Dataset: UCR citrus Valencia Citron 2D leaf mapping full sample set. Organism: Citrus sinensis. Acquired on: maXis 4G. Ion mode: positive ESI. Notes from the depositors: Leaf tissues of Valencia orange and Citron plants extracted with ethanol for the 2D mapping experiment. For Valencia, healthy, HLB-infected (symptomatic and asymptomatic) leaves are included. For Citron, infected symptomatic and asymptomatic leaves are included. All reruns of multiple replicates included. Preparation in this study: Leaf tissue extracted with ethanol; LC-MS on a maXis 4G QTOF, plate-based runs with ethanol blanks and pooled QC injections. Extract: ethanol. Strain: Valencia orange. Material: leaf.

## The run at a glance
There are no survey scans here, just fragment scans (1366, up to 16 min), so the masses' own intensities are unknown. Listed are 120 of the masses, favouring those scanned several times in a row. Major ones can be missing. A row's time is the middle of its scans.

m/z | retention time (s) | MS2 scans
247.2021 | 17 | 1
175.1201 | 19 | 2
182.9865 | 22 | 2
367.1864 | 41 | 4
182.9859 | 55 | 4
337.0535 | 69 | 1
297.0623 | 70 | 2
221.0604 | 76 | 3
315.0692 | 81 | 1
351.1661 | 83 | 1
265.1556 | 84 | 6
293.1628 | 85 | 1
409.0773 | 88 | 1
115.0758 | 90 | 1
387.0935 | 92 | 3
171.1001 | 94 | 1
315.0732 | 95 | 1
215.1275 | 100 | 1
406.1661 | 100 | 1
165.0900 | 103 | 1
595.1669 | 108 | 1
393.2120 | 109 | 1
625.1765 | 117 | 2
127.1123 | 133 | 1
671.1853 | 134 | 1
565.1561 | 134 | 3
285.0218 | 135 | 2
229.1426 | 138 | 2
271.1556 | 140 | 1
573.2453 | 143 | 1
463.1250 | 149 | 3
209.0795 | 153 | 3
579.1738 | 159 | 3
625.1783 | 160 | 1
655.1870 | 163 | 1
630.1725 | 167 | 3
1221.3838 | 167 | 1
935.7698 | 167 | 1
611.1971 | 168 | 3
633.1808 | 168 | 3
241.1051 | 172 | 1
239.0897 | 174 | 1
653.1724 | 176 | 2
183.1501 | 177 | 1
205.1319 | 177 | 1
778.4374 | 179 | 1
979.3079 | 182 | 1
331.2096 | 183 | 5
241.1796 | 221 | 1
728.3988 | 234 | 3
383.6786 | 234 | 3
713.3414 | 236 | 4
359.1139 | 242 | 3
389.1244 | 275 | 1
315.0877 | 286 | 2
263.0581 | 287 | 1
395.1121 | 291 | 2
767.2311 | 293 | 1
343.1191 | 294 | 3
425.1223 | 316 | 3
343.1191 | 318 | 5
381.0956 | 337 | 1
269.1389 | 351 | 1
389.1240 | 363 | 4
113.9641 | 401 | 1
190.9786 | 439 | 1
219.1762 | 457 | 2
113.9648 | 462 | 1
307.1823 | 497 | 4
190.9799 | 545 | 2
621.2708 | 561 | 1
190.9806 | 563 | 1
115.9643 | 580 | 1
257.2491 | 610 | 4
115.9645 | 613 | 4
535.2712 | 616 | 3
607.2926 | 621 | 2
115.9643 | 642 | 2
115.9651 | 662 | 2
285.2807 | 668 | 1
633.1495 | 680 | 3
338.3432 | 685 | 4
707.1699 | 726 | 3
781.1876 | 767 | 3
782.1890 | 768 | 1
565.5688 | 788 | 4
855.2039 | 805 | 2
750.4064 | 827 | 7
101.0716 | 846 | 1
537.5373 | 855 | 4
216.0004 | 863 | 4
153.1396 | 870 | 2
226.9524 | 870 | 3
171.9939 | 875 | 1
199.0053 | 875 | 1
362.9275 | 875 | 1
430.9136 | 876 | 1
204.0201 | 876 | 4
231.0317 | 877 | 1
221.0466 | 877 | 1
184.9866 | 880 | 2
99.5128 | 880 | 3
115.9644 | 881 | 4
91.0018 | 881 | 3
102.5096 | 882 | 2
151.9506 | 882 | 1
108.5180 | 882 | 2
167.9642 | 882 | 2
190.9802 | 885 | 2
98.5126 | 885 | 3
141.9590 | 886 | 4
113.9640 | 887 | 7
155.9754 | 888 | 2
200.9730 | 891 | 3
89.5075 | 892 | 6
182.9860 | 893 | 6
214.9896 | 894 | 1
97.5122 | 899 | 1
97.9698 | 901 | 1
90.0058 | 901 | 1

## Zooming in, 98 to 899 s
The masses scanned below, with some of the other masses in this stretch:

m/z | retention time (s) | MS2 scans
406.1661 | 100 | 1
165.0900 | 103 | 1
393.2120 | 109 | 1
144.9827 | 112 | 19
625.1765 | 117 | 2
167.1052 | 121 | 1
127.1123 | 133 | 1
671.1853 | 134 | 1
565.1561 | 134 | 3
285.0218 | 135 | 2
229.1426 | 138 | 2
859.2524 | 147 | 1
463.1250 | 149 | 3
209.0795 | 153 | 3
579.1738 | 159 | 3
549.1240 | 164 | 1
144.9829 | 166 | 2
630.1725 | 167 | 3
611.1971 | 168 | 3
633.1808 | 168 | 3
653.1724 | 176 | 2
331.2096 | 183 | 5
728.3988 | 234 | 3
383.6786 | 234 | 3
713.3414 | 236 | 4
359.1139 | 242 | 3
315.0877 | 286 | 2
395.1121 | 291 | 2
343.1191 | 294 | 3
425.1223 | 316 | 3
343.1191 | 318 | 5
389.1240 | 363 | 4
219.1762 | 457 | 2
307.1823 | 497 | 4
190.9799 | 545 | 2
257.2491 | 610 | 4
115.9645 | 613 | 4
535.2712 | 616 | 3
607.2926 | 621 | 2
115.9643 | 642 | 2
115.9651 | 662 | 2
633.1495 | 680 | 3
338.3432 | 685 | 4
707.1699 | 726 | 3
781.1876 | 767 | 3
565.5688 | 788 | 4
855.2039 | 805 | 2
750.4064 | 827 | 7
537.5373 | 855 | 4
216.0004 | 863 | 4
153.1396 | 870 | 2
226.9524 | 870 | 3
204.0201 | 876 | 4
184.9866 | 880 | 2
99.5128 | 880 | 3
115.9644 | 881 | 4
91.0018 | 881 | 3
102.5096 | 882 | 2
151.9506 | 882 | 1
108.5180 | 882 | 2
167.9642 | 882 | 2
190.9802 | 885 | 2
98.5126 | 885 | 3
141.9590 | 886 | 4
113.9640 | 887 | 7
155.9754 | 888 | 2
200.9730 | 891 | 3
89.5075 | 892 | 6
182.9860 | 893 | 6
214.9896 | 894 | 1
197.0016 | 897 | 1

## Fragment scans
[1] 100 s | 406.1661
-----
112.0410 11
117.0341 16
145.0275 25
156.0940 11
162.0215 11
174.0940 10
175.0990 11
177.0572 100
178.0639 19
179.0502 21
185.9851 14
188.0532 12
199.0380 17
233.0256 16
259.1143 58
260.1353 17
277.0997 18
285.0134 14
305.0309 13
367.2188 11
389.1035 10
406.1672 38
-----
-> Likely formula C24H23NO5 ([M+H]+, ion C24H24NO5+). This scan alone may not settle the call.
Fragment ions: 117.0341 = C8H5O+; 145.0275 = C9H5O2+; 178.0639 = C13H8N+; 188.0532 = C7H10NO5+; 199.0380 = C12H7O3+; 277.0997 = C22H13+; 406.1672 = C24H24NO5+ precursor

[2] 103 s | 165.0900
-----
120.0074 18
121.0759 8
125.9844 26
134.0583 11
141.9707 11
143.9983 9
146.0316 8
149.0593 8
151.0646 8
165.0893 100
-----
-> Best ion formula, uncertain: C8H14NaO2+. Another ion of the same compound would help confirm this.

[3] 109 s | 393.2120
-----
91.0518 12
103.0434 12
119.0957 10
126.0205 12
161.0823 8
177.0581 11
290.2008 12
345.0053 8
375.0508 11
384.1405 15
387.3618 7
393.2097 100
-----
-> Best ion formula, uncertain: C16H34NaO9+. Another ion of the same compound would help confirm this.

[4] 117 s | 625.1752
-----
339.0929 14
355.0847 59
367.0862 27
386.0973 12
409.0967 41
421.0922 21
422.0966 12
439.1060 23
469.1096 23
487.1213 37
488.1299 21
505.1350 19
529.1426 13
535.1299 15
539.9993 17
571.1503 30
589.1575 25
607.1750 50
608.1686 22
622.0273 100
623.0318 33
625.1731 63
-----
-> Composition C28H33O16+; not identified further.
Fragment ions: 339.0929 = C12H19O11+; 355.0847 = C12H19O12+; 367.0862 = C13H19O12+; 409.0967 = C15H21O13+; 439.1060 = C16H23O14+; 487.1213 = C24H23O11+; 505.1350 = C24H25O12+; 535.1299 = C21H27O16+ (loss of C7H6); 589.1575 = C28H29O14+ (loss of 2 H2O); 625.1731 = C28H33O16+ precursor

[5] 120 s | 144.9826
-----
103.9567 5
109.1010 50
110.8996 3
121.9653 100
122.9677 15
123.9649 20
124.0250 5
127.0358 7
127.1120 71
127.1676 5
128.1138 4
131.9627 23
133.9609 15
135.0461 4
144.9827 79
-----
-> Reads as inorganic or metal-containing ion.

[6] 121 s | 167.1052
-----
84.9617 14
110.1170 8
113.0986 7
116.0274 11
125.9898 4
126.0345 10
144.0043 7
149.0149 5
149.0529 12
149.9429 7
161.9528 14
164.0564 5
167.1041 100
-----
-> Best ion formula, uncertain: C8H16NaO2+. This scan alone may not settle the call.

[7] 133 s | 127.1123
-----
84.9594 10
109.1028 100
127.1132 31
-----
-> Composition C8H15O+; not identified further. This scan alone may not settle the call.

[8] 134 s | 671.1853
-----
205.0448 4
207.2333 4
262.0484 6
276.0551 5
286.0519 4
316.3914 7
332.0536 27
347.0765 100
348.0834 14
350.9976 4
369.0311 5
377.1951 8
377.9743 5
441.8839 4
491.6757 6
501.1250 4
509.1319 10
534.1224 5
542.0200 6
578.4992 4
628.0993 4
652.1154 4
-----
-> Likely formula C29H34O18 ([M+H]+, ion C29H35O18+). Likely class: Flavonoids.
Fragment ions: 347.0765 = C17H15O8+; 377.1951 = C21H29O6+; 501.1250 = C21H25O14+

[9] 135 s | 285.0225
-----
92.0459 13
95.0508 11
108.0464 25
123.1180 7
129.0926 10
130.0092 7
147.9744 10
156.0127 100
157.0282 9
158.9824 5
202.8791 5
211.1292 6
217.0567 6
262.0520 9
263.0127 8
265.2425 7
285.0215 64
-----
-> Likely Sulfachloropyridazine, Nc1ccc(S(=O)(=O)Nc2ccc(Cl)nn2)cc1 (C10H9ClN4O2S, [M+H]+).

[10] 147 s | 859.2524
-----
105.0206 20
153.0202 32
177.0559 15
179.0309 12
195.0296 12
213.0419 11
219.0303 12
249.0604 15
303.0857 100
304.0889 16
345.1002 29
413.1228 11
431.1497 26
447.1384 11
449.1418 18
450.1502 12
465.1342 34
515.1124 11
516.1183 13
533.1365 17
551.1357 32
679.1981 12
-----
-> Likely formula C37H46O23 ([M+H]+, ion C37H47O23+).
Ranked candidates for C37H46O23 [M+H]+: COc1ccc(C2CC(=O)c3c(O)cc(OC4OC(COC5OC(C)C(O)C(O)C5O)C(O)C(O)C4OC4OC(COC(=O)CC(=O)O)C(O)C(O)C4O)cc3O2)cc1O (in silico), p=0.11; something else, p=0.89
Fragment ions: 195.0296 = C9H7O5+; 249.0604 = C9H13O8+; 303.0857 = C16H15O6+; 345.1002 = C11H21O12+; 413.1228 = C22H21O8+; 431.1497 = C26H23O6+; 447.1384 = C33H19O2+; 449.1418 = C22H25O10+; 533.1365 = C18H29O18+; 551.1357 = C25H27O14+; 679.1981 = C35H35O14+

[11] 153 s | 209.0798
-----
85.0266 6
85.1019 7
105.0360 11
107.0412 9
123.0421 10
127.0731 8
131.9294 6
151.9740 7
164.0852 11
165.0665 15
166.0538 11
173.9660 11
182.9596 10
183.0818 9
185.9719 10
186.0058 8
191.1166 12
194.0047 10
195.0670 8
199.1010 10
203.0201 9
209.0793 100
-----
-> Best ion formula, uncertain: C9H14NaO4+. Another ion of the same compound would help confirm this.

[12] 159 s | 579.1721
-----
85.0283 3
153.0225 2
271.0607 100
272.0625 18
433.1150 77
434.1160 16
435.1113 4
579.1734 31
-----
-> [M+H]+ of C27H30O14; a weak lead is Isorhoifolin, CC1OC(OCC2OC(Oc3cc(O)c4c(=O)cc(-c5ccc(O)cc5)oc4c3)C(O)C(O)C2O)C(O)C(O)C1O or something close to it.
Fragment ions: 271.0607 = C15H11O5+; 433.1150 = C21H21O10+; 579.1734 = C27H31O14+ precursor

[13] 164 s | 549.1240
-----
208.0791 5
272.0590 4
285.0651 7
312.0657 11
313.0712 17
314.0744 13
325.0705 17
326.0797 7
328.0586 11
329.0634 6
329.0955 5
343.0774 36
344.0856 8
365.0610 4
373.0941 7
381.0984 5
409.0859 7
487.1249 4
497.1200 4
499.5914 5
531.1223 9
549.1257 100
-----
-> Best ion formula, uncertain: C25H25O14+.
Fragment ions: 313.0712 = C17H13O6+; 325.0705 = C18H13O6+; 329.0634 = C17H13O7+; 343.0774 = C18H15O7+; 487.1249 = C24H23O11+ (loss of CH2O3); 549.1257 = C25H25O14+ precursor

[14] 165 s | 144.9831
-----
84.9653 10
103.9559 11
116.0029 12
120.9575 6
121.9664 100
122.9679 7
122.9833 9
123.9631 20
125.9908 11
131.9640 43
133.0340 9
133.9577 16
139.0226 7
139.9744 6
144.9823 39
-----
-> Reads as inorganic or metal-containing ion.

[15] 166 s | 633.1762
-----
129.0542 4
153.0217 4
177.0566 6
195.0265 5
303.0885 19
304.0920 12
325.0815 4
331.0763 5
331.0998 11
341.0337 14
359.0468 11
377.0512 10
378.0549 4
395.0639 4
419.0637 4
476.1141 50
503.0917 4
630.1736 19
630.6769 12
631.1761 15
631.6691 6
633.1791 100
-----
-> Likely COc1cc(C2CC(=O)c3c(O)cc(OC4OC(CO)C(O)C(O)C4OC4OC(C)C(O)C(O)C4O)cc3O2)ccc1O or a close isomer (C28H34O15, [M+Na]+).
Fragment ions: 129.0542 = C6H9O3+; 195.0265 = C7H8NaO5+; 359.0468 = C10H15O14+

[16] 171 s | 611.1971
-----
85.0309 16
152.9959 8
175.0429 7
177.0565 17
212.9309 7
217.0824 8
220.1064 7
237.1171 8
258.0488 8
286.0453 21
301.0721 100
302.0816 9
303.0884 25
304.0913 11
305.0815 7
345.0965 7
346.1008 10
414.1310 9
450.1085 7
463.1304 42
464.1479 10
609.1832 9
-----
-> Appears at about the same time as scan 15, and the two masses fit one molecule, C28H34O15, as [M+Na]+ there and [M+H]+ here. From this scan alone: [M+H]+ of C28H34O15; a weak lead is Hesperidin, COc1ccc(C2CC(=O)c3c(O)cc(OC4OC(COC5OC(C)C(O)C(O)C5O)C(O)C(O)C4O)cc3O2)cc1O or something close to it.
Ranked candidates for C28H34O15 [M+H]+: Hesperidin, COc1ccc(C2CC(=O)c3c(O)cc(OC4OC(COC5OC(C)C(O)C(O)C5O)C(O)C(O)C4O)cc3O2)cc1O, p=0.11; Neohesperidin, COc1ccc(C2CC(=O)c3c(O)cc(OC4OC(CO)C(O)C(O)C4OC4OC(C)C(O)C(O)C4O)cc3O2)cc1O, p=0.07; COc1cc(O)cc(C2CC(=O)c3c(O)cc(OC4OC(CO)C(O)C(O)C4OC4OC(C)C(O)C(O)C4O)cc3O2)c1, p=0.07; COc1ccc(C2CC(=O)c3c(O)cc(OC4OC(C)C(O)C(O)C4OC4OC(CO)C(O)C(O)C4O)cc3O2)cc1O, p=0.05; COc1ccc(C2CC(=O)c3c(O)cc(O)cc3O2)cc1OC1OC(COC2OC(C)C(O)C(O)C2O)C(O)C(O)C1O, p=0.04; something else, p=0.66
Fragment ions: 301.0721 = C16H13O6+; 305.0815 = C19H13O4+; 345.0965 = C18H17O7+

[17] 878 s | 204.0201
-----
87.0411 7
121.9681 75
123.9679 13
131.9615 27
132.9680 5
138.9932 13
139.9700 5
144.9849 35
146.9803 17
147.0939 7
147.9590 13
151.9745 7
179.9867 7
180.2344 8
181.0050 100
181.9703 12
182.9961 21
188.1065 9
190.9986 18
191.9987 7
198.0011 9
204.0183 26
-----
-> Probably not a sample metabolite as such: iron adduct ion, FeC5H12N2O3+.

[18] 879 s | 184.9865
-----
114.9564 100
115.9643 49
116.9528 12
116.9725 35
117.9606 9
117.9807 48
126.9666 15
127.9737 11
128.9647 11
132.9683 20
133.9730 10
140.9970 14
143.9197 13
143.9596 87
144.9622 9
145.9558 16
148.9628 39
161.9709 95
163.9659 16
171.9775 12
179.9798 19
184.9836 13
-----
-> Reads as inorganic or metal-containing ion.

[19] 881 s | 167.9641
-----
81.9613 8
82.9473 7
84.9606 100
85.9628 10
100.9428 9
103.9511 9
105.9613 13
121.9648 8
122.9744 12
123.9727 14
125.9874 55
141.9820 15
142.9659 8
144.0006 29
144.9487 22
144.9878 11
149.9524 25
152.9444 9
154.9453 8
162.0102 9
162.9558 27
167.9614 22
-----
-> Reads as inorganic or metal-containing ion.

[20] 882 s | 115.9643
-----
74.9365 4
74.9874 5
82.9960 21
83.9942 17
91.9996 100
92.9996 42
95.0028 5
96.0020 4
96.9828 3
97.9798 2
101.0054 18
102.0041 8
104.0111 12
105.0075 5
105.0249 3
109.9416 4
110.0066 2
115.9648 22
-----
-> Reads as inorganic or metal-containing ion. This scan alone may not settle the call.

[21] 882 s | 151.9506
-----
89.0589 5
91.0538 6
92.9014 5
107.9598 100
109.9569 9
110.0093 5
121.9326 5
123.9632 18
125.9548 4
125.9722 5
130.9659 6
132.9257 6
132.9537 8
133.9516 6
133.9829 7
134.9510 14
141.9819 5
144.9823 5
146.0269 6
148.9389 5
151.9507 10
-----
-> Reads as inorganic or metal-containing ion.

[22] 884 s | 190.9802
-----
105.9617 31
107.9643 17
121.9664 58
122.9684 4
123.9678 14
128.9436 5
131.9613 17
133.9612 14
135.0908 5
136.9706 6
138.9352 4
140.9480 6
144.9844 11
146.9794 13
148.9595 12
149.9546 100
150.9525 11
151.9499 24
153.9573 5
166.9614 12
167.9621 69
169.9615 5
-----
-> Reads as inorganic or metal-containing ion.

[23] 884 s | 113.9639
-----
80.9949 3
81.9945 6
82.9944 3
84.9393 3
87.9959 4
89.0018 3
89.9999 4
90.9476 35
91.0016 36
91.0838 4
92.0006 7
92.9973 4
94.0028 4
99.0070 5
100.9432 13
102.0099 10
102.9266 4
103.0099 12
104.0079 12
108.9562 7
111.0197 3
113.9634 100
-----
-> Probably not a sample metabolite as such: iron adduct ion, FeC2H4NO+. This scan alone may not settle the call.

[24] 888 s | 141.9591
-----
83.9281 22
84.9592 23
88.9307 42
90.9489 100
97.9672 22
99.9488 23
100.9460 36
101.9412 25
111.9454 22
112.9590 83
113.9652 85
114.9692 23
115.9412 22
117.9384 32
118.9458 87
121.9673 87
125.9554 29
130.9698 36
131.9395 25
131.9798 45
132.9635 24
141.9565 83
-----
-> Reads as inorganic or metal-containing ion. This scan alone may not settle the call.

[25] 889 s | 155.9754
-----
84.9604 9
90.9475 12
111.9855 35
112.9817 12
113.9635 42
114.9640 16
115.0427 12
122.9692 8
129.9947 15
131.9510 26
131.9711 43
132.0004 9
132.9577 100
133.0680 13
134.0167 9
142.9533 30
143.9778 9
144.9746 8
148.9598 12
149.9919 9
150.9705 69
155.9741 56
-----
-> Probably not a sample metabolite as such: iron adduct ion, FeC4H6NO2+. This scan alone may not settle the call.

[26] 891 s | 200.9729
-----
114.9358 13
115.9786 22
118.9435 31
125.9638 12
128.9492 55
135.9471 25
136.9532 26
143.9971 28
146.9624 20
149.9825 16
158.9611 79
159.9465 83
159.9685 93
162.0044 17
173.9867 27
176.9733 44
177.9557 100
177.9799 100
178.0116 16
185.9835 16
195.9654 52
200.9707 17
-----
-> Reads as inorganic or metal-containing ion.

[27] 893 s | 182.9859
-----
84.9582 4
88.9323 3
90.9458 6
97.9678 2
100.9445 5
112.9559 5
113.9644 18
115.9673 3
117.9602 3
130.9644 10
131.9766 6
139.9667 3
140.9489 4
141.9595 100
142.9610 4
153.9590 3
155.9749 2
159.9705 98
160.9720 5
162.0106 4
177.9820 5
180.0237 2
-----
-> Reads as inorganic or metal-containing ion.

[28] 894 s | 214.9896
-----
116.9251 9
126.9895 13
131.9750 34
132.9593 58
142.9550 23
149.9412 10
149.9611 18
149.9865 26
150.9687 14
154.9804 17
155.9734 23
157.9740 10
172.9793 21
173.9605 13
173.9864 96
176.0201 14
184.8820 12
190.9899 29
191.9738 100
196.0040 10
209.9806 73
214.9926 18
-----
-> Reads as inorganic or metal-containing ion.

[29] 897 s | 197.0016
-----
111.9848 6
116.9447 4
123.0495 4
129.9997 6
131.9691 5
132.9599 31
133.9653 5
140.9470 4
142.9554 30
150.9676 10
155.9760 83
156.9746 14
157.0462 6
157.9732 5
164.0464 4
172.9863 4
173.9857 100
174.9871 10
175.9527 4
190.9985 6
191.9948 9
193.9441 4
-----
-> Reads as inorganic or metal-containing ion.

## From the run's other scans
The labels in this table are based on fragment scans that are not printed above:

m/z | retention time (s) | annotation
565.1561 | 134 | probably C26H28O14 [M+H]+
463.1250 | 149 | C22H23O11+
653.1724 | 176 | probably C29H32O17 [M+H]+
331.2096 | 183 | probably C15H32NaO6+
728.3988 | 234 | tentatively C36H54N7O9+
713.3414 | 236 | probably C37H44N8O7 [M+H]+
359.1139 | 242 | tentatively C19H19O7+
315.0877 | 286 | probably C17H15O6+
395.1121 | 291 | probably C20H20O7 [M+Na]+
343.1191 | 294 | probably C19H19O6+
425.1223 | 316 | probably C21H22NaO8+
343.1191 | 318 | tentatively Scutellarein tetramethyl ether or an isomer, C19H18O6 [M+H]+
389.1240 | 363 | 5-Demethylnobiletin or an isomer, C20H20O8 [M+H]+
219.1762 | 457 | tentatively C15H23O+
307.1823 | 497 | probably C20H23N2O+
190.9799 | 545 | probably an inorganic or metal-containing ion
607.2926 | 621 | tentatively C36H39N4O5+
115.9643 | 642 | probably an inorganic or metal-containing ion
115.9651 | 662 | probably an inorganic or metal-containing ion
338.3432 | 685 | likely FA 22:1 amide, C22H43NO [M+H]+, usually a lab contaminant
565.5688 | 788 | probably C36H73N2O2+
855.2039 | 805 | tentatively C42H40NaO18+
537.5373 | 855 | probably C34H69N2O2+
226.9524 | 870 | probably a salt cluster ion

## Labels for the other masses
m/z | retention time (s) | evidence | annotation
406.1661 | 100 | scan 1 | probably C24H23NO5 [M+H]+
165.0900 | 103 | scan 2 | tentatively C8H14NaO2+
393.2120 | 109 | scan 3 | tentatively C16H34NaO9+
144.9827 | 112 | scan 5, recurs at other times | probably an inorganic or metal-containing ion (perhaps background, or a peak's tail)
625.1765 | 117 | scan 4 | C28H33O16+
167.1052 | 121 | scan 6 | tentatively C8H16NaO2+
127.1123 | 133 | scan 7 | probably C8H15O+
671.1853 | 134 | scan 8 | probably C29H34O18 [M+H]+
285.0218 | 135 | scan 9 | likely Sulfachloropyridazine, C10H9ClN4O2S [M+H]+, often an added standard
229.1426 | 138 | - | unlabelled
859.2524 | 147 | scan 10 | probably C37H46O23 [M+H]+
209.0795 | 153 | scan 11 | tentatively C9H14NaO4+
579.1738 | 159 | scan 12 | tentatively Isorhoifolin or an isomer, C27H30O14 [M+H]+
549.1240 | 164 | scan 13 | tentatively C25H25O14+
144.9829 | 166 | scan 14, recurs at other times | probably an inorganic or metal-containing ion (perhaps background, or a peak's tail)
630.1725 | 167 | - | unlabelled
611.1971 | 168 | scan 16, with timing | tentatively Hesperidin or an isomer, C28H34O15 [M+H]+, though it may just be [M+H]+ of the molecule that gives 633.1808 (C28H34O15)
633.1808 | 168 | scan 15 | likely COc1cc(C2CC(=O)c3c(O)cc(OC4OC(CO)C(O)C(O)C4OC4OC(C)C(O)C(O)C4O)cc3O2)ccc1O or an isomer, C28H34O15 [M+Na]+
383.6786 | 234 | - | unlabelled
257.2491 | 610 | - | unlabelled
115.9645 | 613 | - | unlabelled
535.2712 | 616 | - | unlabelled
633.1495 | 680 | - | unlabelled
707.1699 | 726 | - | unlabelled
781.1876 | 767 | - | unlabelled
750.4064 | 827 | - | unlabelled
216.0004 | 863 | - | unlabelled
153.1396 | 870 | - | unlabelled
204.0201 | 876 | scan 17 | probably an iron adduct ion
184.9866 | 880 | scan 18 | probably an inorganic or metal-containing ion
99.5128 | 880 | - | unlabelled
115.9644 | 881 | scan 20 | probably an inorganic or metal-containing ion
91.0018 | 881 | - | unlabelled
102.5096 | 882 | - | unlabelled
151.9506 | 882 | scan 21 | probably an inorganic or metal-containing ion
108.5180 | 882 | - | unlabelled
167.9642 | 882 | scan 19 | probably an inorganic or metal-containing ion
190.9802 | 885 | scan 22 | probably an inorganic or metal-containing ion
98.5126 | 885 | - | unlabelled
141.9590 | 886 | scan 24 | probably an inorganic or metal-containing ion
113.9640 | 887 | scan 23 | probably an iron adduct ion
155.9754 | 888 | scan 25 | probably an iron adduct ion
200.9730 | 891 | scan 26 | probably an inorganic or metal-containing ion
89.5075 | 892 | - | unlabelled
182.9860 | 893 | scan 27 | probably an inorganic or metal-containing ion
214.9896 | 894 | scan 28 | probably an inorganic or metal-containing ion
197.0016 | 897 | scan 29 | probably an inorganic or metal-containing ion